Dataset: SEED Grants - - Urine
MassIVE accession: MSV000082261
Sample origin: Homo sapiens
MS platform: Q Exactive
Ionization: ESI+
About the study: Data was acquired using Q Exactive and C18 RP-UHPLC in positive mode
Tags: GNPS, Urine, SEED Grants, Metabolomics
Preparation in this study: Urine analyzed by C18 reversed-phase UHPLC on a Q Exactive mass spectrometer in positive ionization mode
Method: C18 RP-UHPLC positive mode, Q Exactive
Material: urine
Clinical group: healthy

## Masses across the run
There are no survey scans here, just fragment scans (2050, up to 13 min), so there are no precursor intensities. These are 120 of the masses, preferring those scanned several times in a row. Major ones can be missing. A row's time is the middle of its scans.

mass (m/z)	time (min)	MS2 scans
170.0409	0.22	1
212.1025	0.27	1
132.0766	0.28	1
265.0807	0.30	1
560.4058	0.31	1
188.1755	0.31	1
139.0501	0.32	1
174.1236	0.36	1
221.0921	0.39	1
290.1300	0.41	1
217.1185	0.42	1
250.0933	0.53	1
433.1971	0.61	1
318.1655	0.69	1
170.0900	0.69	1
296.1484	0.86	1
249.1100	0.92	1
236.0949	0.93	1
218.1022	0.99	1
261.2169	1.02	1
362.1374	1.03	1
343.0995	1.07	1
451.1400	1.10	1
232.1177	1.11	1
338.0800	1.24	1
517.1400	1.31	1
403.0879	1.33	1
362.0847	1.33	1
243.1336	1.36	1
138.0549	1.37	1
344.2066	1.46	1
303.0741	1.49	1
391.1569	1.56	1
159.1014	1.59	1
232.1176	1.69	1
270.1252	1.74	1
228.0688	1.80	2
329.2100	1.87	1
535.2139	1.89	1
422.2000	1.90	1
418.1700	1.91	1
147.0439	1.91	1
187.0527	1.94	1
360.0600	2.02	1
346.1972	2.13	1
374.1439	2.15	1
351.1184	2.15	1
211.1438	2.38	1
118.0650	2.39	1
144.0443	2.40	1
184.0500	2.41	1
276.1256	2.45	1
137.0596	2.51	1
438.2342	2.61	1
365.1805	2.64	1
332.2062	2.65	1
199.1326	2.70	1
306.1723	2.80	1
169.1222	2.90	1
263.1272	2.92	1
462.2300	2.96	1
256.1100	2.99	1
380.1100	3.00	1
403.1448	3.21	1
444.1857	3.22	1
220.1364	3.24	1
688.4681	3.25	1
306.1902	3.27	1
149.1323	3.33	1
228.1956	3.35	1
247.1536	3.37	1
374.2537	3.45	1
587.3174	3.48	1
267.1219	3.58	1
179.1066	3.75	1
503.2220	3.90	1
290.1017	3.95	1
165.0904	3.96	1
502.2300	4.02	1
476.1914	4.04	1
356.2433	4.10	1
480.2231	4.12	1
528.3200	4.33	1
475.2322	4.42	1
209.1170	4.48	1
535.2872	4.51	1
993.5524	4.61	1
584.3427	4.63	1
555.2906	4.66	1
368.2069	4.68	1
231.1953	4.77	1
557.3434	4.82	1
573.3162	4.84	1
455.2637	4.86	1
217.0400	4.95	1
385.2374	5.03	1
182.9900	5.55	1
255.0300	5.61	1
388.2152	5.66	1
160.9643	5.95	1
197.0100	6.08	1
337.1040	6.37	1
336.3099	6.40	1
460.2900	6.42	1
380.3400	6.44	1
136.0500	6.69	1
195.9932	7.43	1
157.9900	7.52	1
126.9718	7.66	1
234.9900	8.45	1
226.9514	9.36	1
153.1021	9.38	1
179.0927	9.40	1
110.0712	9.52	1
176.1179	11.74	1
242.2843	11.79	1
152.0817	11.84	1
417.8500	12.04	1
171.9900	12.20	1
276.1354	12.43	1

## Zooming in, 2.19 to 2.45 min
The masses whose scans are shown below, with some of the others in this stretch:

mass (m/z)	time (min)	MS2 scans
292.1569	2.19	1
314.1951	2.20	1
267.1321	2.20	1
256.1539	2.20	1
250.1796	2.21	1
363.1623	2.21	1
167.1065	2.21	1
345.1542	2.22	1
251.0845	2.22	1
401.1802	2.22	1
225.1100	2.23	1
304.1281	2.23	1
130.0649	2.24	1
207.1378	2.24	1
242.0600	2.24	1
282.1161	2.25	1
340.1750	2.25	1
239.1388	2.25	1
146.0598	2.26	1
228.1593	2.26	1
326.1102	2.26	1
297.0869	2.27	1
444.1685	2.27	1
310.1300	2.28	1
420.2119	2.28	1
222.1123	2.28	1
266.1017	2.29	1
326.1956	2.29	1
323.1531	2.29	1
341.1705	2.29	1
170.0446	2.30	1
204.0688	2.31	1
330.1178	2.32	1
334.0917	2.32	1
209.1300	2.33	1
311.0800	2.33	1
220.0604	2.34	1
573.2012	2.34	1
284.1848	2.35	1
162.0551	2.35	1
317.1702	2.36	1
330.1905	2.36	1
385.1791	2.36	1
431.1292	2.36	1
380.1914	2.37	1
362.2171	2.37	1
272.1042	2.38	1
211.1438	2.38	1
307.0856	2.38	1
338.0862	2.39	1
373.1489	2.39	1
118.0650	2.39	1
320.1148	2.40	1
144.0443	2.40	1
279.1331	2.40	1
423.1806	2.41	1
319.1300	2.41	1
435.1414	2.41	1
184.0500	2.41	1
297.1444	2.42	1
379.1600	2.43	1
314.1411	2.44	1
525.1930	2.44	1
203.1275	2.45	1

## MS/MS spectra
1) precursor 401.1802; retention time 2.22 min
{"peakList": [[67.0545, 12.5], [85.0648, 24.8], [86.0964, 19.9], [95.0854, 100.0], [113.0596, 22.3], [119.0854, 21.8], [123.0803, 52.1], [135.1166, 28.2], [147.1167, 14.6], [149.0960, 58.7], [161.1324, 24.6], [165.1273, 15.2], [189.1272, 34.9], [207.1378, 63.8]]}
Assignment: By mass alone: 165.1273 C11H17O+, 161.1324 C12H17+, 149.0960 C10H13O+, 147.1167 C11H15+, 135.1166 C10H15+, 123.0803 C8H11O+, 119.0854 C9H11+, 113.0596 C6H9O2+, 95.0854 C7H11+, 86.0964 C5H12N+, 85.0648 C5H9O+, 67.0545 C5H7+.

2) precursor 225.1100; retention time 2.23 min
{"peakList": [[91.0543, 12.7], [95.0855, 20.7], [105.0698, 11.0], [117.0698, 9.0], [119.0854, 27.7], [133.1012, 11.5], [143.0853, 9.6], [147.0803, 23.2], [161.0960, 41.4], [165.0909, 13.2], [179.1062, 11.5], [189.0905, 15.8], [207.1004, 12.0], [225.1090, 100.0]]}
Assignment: Ion C10H18NaO4+, likely [M+Na]+ of C10H18O4; structure open. Another ion of the same compound would help confirm this.
Peaks:
  91.0543 C7H7+
  95.0855 C7H11+
  105.0698 C8H9+
  117.0698 C9H9+
  119.0854 C9H11+
  133.1012 C10H13+
  147.0803 C10H11O+
  165.0909 C10H13O2+
  225.1090 C10H18NaO4+ precursor

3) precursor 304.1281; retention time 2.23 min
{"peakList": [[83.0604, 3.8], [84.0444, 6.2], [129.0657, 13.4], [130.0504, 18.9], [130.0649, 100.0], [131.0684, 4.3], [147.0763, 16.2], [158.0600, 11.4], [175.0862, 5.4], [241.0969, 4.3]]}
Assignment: Likely indol-3-ylacetylglutamine, NC(=O)CCC(NC(=O)Cc1c[nH]c2ccccc12)C(=O)O (C15H17N3O4, [M+H]+). Class: Carboxylic acids and derivatives.
Candidates for C15H17N3O4 [M+H]+, with the chance of each:
  0.72 indol-3-ylacetylglutamine, NC(=O)CCC(NC(=O)Cc1c[nH]c2ccccc12)C(=O)O
  0.28 not listed
Peaks:
  84.0444 C4H6NO+
  129.0657 C5H9N2O2+
  130.0504 C5H8NO3+ (piece *C(CCC(N)=O)C(=O)O)
  130.0649 C9H8N+ indolylmethyl (quinolinium)
  147.0763 C5H11N2O3+ (piece *NC(CCC(N)=O)C(=O)O)
  158.0600 C10H8NO+ (piece *C(=O)Cc1c[nH]c2ccccc12)
  175.0862 C10H11N2O+ (piece *NC(=O)Cc1c[nH]c2ccccc12)
  241.0969 C14H13N2O2+

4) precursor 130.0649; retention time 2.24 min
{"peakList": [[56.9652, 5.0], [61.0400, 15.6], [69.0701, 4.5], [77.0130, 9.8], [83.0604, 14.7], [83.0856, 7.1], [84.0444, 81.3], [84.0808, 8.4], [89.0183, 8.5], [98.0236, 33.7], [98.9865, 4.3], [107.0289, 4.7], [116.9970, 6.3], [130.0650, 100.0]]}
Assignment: Ion formula C9H8N+; adduct and structure open. May be an in-source fragment. Much of the strong signal is not assigned to this ion.

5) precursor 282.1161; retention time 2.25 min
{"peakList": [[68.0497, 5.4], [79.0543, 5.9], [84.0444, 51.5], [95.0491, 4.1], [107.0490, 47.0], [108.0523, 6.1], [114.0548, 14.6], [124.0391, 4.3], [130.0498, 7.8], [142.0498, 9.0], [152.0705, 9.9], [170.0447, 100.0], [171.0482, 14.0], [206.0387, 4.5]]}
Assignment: By mass alone: 152.0705 C8H10NO2+, 142.0498 C6H8NO3+, 130.0498 C5H8NO3+, 114.0548 C5H8NO2+, 107.0490 C7H7O+, 84.0444 C4H6NO+, 79.0543 C6H7+, 68.0497 C4H6N+.

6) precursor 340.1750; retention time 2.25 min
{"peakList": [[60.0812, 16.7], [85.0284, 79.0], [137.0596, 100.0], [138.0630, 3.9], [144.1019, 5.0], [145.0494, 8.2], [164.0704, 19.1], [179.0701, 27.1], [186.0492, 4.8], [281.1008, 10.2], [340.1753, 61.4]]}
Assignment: Ion C17H26NO6+, likely [M+H]+ of C17H25NO6; structure open. Class: Fatty Acyls.
Candidates for C17H25NO6 [M+H]+, with the chance of each:
  0.16 COc1cc(CCC(=O)OC(CC(=O)[O-])C[N+](C)(C)C)ccc1O (in silico)
  0.84 not listed
Peaks:
  60.0812 C3H10N+
  85.0284 C4H5O2+
  137.0596 C8H9O2+
  144.1019 C7H14NO2+
  145.0494 C6H9O4+
  164.0704 C9H10NO2+
  179.0701 C10H11O3+
  281.1008 C14H17O6+
  340.1753 C17H26NO6+ precursor

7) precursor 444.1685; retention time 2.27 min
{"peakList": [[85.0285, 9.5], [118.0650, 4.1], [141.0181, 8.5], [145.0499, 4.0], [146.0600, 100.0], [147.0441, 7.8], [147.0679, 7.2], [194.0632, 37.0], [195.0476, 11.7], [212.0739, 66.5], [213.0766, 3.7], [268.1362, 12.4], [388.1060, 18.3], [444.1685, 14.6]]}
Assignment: Candidate ion formulas, none certain: C20H30NO8S+, score 0.41. Mass differences fit C4H8 to 388.1060, C6H8O6 to 268.1362. By mass alone: 85.0285 C4H5O2+.

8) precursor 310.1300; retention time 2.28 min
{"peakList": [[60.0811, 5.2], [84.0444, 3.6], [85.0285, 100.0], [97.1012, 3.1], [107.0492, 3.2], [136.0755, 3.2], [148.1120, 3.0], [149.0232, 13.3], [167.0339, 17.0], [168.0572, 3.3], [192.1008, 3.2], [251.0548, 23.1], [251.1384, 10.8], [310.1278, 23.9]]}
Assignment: Ion formula probably C15H20NO6+. This scan alone may not settle the call.
Peaks:
  60.0811 C3H10N+
  85.0285 C4H5O2+
  149.0232 C8H5O3+
  167.0339 C8H7O4+
  251.0548 C12H11O6+
  310.1278 C15H20NO6+ precursor

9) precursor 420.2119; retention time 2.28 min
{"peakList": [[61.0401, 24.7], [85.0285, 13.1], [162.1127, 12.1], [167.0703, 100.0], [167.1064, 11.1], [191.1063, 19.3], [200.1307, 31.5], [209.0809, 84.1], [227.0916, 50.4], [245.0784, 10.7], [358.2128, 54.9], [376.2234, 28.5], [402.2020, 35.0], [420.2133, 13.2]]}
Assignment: Formula C21H29N3O6 ([M+H]+), rings plus double bonds: 9. No structure assigned.
Peaks:
  85.0285 C4H5O2+
  162.1127 C7H16NO3+
  167.0703 C9H11O3+
  167.1064 C10H15O2+
  191.1063 C12H15O2+
  200.1307 C13H16N2+•
  209.0809 C11H13O4+
  227.0916 C11H15O5+
  245.0784 C12H11N3O3+•
  358.2128 C20H28N3O3+
  376.2234 C20H30N3O4+
  402.2020 C21H28N3O5+
  420.2133 C21H30N3O6+ precursor

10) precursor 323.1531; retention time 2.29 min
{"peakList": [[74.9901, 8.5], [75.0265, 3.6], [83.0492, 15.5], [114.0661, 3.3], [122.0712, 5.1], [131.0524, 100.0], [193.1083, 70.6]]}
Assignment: Candidate ion formulas, none certain: C15H23N4O2S+, score 0.66. The first would be C15H22N4O2S as [M+H]+. Under C15H23N4O2S+: assigned ions: 193.1083 C9H13N4O+, 131.0524 C6H11OS+, 122.0712 C6H8N3+, 83.0492 C5H7O+, 74.9901 C2H3OS+.

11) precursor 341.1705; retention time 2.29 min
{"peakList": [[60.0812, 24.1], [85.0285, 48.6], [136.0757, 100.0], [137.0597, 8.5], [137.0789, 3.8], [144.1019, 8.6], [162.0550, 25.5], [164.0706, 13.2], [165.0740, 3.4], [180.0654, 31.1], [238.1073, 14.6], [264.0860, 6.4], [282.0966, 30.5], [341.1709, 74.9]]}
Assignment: Ion formula probably C16H25N2O6+.
Peaks:
  60.0812 C3H10N+
  85.0285 C4H5O2+
  136.0757 C8H10NO+
  137.0597 C8H9O2+
  144.1019 C7H14NO2+
  162.0550 C9H8NO2+
  164.0706 C9H10NO2+
  180.0654 C9H10NO3+
  238.1073 C12H16NO4+
  264.0860 C13H14NO5+
  282.0966 C13H16NO6+
  341.1709 C16H25N2O6+ precursor

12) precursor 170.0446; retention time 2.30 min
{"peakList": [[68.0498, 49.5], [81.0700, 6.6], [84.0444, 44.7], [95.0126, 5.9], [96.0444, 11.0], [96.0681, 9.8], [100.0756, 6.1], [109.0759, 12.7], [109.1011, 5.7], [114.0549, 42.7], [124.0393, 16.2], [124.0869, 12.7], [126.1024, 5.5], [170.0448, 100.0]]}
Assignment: Ion formula C7H8NO4+; adduct and structure open.
Peaks:
  68.0498 C4H6N+
  84.0444 C4H6NO+
  95.0126 C5H3O2+
  96.0444 C5H6NO+
  114.0549 C5H8NO2+
  124.0393 C6H6NO2+
  170.0448 C7H8NO4+ precursor

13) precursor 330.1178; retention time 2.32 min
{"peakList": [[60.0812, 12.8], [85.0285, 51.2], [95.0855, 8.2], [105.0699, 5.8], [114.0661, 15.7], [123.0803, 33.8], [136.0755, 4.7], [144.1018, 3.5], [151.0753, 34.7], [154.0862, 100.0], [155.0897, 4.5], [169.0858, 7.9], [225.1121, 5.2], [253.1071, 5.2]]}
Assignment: Ion C14H20NO8+, likely [M+H]+ of C14H19NO8; structure open.
Peaks:
  60.0812 C3H10N+
  85.0285 C4H5O2+
  95.0855 C7H11+
  105.0699 C8H9+
  123.0803 C8H11O+
  136.0755 C8H10NO+
  151.0753 C9H11O2+
  154.0862 C8H12NO2+
  169.0858 C9H13O3+
  225.1121 C12H17O4+
  253.1071 C13H17O5+

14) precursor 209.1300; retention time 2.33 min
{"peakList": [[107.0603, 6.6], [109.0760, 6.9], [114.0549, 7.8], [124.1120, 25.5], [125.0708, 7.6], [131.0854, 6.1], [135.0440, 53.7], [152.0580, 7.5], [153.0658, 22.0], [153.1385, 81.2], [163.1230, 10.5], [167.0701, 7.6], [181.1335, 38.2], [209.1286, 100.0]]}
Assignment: By mass alone: 163.1230 C10H15N2+, 153.1385 C9H17N2+, 153.0658 C7H9N2O2+, 131.0854 C10H11+, 124.1120 C8H14N+, 114.0549 C5H8NO2+, 109.0760 C6H9N2+, 107.0603 C6H7N2+.

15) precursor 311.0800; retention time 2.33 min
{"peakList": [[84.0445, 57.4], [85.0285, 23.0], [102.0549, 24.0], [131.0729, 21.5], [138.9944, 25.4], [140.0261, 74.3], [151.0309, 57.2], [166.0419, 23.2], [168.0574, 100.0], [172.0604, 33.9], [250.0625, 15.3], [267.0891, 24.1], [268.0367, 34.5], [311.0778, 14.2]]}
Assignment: Ion formula probably C14H16ClN2O4+.
Peaks:
  84.0445 C4H6NO+
  85.0285 C4H5O2+
  102.0549 C4H8NO2+
  131.0729 C9H9N+•
  138.9944 C7H4ClO+
  140.0261 C7H7ClN+
  151.0309 C9H8Cl+
  166.0419 C9H9ClN+
  168.0574 C9H11ClN+
  172.0604 C7H10NO4+
  250.0625 C13H13ClNO2+
  267.0891 C13H16ClN2O2+
  268.0367 C12H11ClNO4+
  311.0778 C14H16ClN2O4+ precursor

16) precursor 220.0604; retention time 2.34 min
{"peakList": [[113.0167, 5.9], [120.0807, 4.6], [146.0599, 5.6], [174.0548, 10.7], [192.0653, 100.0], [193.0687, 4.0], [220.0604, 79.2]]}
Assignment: [M+H]+ of C11H9NO4; best candidate, uncertain: 4-hydroxy-8-methoxyquinoline-2-carboxylic acid, COc1cccc2c(O)cc(C(=O)O)nc12. Class: Quinolines and derivatives.
Candidates for C11H9NO4 [M+H]+, with the chance of each:
  0.55 4-hydroxy-8-methoxyquinoline-2-carboxylic acid, COc1cccc2c(O)cc(C(=O)O)nc12
  0.45 not listed
Peaks:
  120.0807 C8H10N+
  146.0599 C9H8NO+
  174.0548 C10H8NO2+
  192.0653 C10H10NO3+
  220.0604 C11H10NO4+ precursor

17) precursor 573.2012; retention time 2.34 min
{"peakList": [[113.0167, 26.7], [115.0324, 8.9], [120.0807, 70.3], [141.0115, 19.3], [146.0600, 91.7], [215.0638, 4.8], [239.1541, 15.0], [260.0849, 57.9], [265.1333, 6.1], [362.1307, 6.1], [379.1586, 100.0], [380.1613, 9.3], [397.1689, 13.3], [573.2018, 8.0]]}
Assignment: Ion C27H33N4O8S+, likely [M+H]+ of C27H32N4O8S; structure open. Class: Benzene and substituted derivatives.
Peaks:
  113.0167 C4H5N2S+
  115.0324 C4H7N2S+
  120.0807 C8H10N+
  141.0115 C5H5N2OS+
  146.0600 C9H8NO+
  215.0638 C12H11N2S+
  260.0849 C13H14N3OS+
  362.1307 C21H20N3OS+
  397.1689 C21H25N4O2S+
  573.2018 C27H33N4O8S+ precursor

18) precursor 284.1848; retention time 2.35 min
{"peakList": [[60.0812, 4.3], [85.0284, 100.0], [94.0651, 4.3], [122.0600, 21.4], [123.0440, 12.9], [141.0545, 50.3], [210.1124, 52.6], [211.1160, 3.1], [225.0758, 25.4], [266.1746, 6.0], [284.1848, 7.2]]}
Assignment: Ion formula C15H26NO4+; adduct and structure open. Class: Fatty Acyls.
Peaks:
  60.0812 C3H10N+
  85.0284 C4H5O2+
  94.0651 C6H8N+
  122.0600 C7H8NO+
  123.0440 C7H7O2+
  141.0545 C7H9O3+
  210.1124 C11H16NO3+
  266.1746 C15H24NO3+
  284.1848 C15H26NO4+ precursor

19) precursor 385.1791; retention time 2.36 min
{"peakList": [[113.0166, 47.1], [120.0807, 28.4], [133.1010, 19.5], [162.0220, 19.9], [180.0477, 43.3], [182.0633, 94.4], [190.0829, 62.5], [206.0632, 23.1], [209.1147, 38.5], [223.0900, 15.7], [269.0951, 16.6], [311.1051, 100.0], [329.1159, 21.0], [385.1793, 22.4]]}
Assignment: Ion formula probably C18H29N2O5S+.
Candidates for C18H28N2O5S [M+H]+, with the chance of each:
  0.15 CCCCOCCCNS(=O)(=O)c1ccc2c(c1)N(C(C)=O)CC(C)O2
  0.05 CCOC(=O)c1cc2c(c(CCO)n1)C(CCO)N(S(=O)C(C)(C)C)C2
  0.80 not listed
Peaks:
  113.0166 C4H5N2S+
  120.0807 C8H10N+
  133.1010 C10H13+
  162.0220 C5H8NO3S+
  180.0477 C9H10NOS+
  182.0633 C9H12NOS+
  206.0632 C11H12NOS+
  223.0900 C11H15N2OS+
  269.0951 C12H17N2O3S+
  311.1051 C14H19N2O4S+
  329.1159 C14H21N2O5S+
  385.1793 C18H29N2O5S+ precursor

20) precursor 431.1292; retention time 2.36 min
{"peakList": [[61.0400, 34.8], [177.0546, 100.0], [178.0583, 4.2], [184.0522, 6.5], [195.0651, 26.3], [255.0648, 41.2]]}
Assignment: Candidate ion formulas, none certain: C17H23N2O11+, score 0.81. The first would be C17H22N2O11 as [M+H]+. Under C17H23N2O11+: peaks explained: 255.0648 C15H11O4+, 195.0651 C10H11O4+, 177.0546 C10H9O3+.

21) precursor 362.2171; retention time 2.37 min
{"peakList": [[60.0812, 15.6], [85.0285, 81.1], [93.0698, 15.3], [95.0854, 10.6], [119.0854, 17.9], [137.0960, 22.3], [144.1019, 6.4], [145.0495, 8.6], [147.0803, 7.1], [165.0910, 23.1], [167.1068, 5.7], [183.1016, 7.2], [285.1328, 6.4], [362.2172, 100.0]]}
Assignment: Tentatively the lipid CAR 10:1;O3 (C17H31NO7, [M+H]+).
Peaks:
  60.0812 C3H10N+
  85.0285 C4H5O2+
  93.0698 C7H9+
  95.0854 C7H11+
  119.0854 C9H11+
  137.0960 C9H13O+
  144.1019 C7H14NO2+
  145.0495 C6H9O4+
  147.0803 C10H11O+
  165.0910 C10H13O2+
  167.1068 C10H15O2+
  183.1016 C10H15O3+
  285.1328 C14H21O6+
  362.2172 C17H32NO7+ precursor

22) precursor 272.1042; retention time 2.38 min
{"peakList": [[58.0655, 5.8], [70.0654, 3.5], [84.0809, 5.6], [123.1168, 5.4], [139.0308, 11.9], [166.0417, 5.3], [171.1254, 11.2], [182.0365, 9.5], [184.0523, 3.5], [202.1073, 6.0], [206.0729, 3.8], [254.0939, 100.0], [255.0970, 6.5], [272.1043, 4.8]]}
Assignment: Ion C13H19ClNO3+, likely [M+H]+ of C13H18ClNO3; structure open.
Candidates for C13H18ClNO3 [M+H]+, with the chance of each:
  0.12 CC(NC(C)(CO)CO)C(=O)c1cccc(Cl)c1 (in silico)
  0.04 CC1NC(C)(CO)COC1(O)c1cccc(Cl)c1 (in silico)
  0.03 2-(3-chlorophenyl)-4-hydroxy-3,5,5-trimethylmorpholin-2-ol, CC1N(O)C(C)(C)COC1(O)c1cccc(Cl)c1
  0.81 not listed
Peaks:
  58.0655 C3H8N+
  84.0809 C5H10N+
  123.1168 C9H15+
  139.0308 C8H8Cl+
  166.0417 C9H9ClN+
  182.0365 C9H9ClNO+
  254.0939 C13H17ClNO2+
  272.1043 C13H19ClNO3+ precursor

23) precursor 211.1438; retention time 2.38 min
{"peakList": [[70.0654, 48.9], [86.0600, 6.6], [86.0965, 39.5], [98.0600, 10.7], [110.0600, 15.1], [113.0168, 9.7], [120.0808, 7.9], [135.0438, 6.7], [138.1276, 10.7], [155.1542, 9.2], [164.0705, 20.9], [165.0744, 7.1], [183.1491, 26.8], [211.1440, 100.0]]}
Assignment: [M+H]+ of C11H18N2O2; probably Cyclo(proline-leucine), CC(C)CC1NC(=O)C2CCCN2C1=O or a near isomer. Class: Carboxylic acids and derivatives.
Peaks:
  70.0654 C4H8N+
  86.0600 C4H8NO+
  86.0965 C5H12N+
  98.0600 C5H8NO+
  110.0600 C6H8NO+
  120.0808 C8H10N+
  138.1276 C9H16N+
  155.1542 C9H19N2+
  183.1491 C10H19N2O+
  211.1440 C11H19N2O2+ precursor

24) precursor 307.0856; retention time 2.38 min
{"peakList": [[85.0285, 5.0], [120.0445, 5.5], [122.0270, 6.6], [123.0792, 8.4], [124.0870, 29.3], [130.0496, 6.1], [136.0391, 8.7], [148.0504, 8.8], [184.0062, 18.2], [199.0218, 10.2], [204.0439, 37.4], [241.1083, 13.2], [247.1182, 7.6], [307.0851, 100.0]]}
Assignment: [M+H]+ of C13H14N4O3S; best candidate, uncertain: Cc1cc(C)nc(NS(=O)(=O)c2ccc(NC=O)cc2)n1. Class: Benzene and substituted derivatives.
Candidates for C13H14N4O3S [M+H]+, with the chance of each:
  0.68 Cc1cc(C)nc(NS(=O)(=O)c2ccc(NC=O)cc2)n1
  0.32 not listed
Peaks:
  85.0285 C4H5O2+
  120.0445 C7H6NO+
  122.0270 C3H8NO2S+
  123.0792 C6H9N3+•
  124.0870 C6H10N3+
  130.0496 C5H8NO3+
  136.0391 C7H6NO2+
  148.0504 C7H6N3O+
  184.0062 C7H6NO3S+
  204.0439 C6H10N3O3S+
  241.1083 C13H13N4O+
  247.1182 C12H15N4O2+
  307.0851 C13H15N4O3S+ precursor

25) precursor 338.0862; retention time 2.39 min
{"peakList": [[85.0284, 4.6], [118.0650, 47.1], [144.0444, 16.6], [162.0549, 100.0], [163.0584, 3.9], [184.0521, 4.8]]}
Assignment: Ion C15H16NO8+, likely [M+H]+ of C15H15NO8; structure open.
Peaks:
  85.0284 C4H5O2+
  118.0650 C8H8N+
  144.0444 C9H6NO+
  162.0549 C9H8NO2+

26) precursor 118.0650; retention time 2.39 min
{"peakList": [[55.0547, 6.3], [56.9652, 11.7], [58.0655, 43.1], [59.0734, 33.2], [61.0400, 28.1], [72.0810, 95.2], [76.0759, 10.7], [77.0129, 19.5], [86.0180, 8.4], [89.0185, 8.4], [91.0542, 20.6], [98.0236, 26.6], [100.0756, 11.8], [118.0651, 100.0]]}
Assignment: Ion formula probably C8H8N+.

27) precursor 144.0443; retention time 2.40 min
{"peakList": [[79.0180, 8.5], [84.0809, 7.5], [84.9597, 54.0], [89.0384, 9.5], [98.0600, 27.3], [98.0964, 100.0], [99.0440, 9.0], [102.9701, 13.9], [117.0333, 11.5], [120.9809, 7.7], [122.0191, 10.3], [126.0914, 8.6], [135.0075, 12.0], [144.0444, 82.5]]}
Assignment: Ion formula probably C9H6NO+. Another ion of the same compound would help confirm this.

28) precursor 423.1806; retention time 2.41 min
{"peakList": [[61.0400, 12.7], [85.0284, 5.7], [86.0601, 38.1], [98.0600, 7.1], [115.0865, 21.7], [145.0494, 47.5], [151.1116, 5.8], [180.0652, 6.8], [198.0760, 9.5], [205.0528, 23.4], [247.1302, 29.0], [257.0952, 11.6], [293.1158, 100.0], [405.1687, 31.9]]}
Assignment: [M+H]+ of C17H30N2O8S; best candidate, uncertain: CC(C)(CO)C(O)C(=O)NCCC(=O)NCCSC(=O)CC(O)CCC(=O)O.
Candidates for C17H30N2O8S [M+H]+, with the chance of each:
  0.66 CC(C)(CO)C(O)C(=O)NCCC(=O)NCCSC(=O)CC(O)CCC(=O)O
  0.34 not listed
Peaks:
  85.0284 C4H5O2+
  86.0601 C4H8NO+
  98.0600 C5H8NO+
  115.0865 C5H11N2O+
  145.0494 C6H9O4+
  151.1116 C10H15O+
  180.0652 C9H10NO3+
  198.0760 C9H12NO4+
  205.0528 C8H13O4S+
  257.0952 C11H17N2O3S+
  293.1158 C11H21N2O5S+
  405.1687 C17H29N2O7S+

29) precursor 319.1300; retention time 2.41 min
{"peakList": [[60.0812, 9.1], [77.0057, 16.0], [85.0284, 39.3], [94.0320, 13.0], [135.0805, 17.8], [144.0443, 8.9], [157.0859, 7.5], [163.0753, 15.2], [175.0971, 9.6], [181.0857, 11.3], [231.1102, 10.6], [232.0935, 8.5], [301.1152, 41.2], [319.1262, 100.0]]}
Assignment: By mass alone: 157.0859 C8H13O3+, 135.0805 C9H11O+, 85.0284 C4H5O2+, 60.0812 C3H10N+.

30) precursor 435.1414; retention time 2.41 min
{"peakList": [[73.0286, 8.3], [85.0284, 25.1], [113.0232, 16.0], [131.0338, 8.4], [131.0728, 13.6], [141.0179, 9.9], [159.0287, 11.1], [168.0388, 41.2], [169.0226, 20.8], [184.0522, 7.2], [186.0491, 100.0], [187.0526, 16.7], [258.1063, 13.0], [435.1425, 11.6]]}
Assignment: By mass alone: 113.0232 C5H5O3+, 85.0284 C4H5O2+, 73.0286 C3H5O2+.

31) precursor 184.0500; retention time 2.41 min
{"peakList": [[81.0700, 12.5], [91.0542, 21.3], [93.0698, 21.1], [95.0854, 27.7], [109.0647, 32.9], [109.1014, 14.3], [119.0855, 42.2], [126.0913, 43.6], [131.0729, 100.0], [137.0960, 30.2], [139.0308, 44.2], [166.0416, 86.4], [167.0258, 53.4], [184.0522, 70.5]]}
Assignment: By mass alone: 91.0542 C7H7+.

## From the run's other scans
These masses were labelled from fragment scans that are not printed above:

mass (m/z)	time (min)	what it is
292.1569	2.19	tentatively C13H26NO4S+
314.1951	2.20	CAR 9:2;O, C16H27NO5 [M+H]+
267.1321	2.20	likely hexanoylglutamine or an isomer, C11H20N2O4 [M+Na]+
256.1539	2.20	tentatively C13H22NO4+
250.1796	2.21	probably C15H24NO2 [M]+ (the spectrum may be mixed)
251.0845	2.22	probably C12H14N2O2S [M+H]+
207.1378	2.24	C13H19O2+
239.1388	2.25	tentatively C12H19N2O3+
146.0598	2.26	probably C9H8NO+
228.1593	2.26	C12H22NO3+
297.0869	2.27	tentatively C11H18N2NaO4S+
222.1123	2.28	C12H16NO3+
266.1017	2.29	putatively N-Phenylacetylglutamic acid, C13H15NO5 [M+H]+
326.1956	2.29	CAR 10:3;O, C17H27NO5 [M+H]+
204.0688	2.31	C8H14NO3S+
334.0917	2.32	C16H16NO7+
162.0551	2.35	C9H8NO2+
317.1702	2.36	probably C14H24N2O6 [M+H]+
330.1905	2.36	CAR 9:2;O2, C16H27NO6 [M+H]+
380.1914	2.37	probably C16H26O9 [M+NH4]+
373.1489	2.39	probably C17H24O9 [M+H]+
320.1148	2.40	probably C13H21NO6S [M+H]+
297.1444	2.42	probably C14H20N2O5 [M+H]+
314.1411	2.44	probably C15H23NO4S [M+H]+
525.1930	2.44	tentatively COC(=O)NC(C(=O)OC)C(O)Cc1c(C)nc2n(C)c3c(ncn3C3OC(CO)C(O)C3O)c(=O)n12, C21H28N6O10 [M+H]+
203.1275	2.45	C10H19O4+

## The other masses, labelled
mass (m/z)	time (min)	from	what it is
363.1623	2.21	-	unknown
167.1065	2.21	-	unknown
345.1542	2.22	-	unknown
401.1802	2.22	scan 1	unknown
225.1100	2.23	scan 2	probably C10H18O4 [M+Na]+
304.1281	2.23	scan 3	likely indol-3-ylacetylglutamine, C15H17N3O4 [M+H]+
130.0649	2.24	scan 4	probably C9H8N+ (the spectrum may be mixed)
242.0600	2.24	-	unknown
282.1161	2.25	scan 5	unknown
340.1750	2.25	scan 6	probably C17H25NO6 [M+H]+
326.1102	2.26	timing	probably [M+Na]+ of the molecule that gives 304.1281 (likely indol-3-ylacetylglutamine)
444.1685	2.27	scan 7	unknown
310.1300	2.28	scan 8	tentatively C15H20NO6+
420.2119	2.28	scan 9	probably C21H29N3O6 [M+H]+
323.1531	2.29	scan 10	unknown
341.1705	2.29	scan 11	tentatively C16H25N2O6+
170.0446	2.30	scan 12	C7H8NO4+
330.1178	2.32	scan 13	probably C14H19NO8 [M+H]+
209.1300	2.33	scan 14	unknown
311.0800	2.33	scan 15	tentatively C14H16ClN2O4+
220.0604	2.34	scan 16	tentatively 4-hydroxy-8-methoxyquinoline-2-carboxylic acid, C11H9NO4 [M+H]+
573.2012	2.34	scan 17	probably C27H32N4O8S [M+H]+
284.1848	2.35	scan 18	C15H26NO4+
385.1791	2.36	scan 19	tentatively C18H29N2O5S+
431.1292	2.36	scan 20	unknown
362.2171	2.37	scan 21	tentatively CAR 10:1;O3, C17H31NO7 [M+H]+
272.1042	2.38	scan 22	probably C13H18ClNO3 [M+H]+
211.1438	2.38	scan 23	likely Cyclo(proline-leucine) or an isomer, C11H18N2O2 [M+H]+
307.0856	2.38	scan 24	tentatively Cc1cc(C)nc(NS(=O)(=O)c2ccc(NC=O)cc2)n1, C13H14N4O3S [M+H]+
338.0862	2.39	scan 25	probably C15H15NO8 [M+H]+
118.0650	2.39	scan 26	tentatively C8H8N+
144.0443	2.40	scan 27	tentatively C9H6NO+
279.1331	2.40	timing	probably [M+H-H2O]+ of the molecule that gives 297.1444 (C14H20N2O5)
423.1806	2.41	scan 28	tentatively CC(C)(CO)C(O)C(=O)NCCC(=O)NCCSC(=O)CC(O)CCC(=O)O, C17H30N2O8S [M+H]+
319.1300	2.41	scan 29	unknown
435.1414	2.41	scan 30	unknown
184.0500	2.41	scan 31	unknown
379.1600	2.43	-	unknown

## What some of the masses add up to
- At 2.23 min, 2 masses probably come from one molecule, likely indol-3-ylacetylglutamine (C15H17N3O4): 304.1281 [M+H]+ and 326.1102 [M+Na]+.
- At 2.42 min, 2 masses probably come from one molecule, C14H20N2O5: 297.1444 [M+H]+ and 279.1331 [M+H-H2O]+.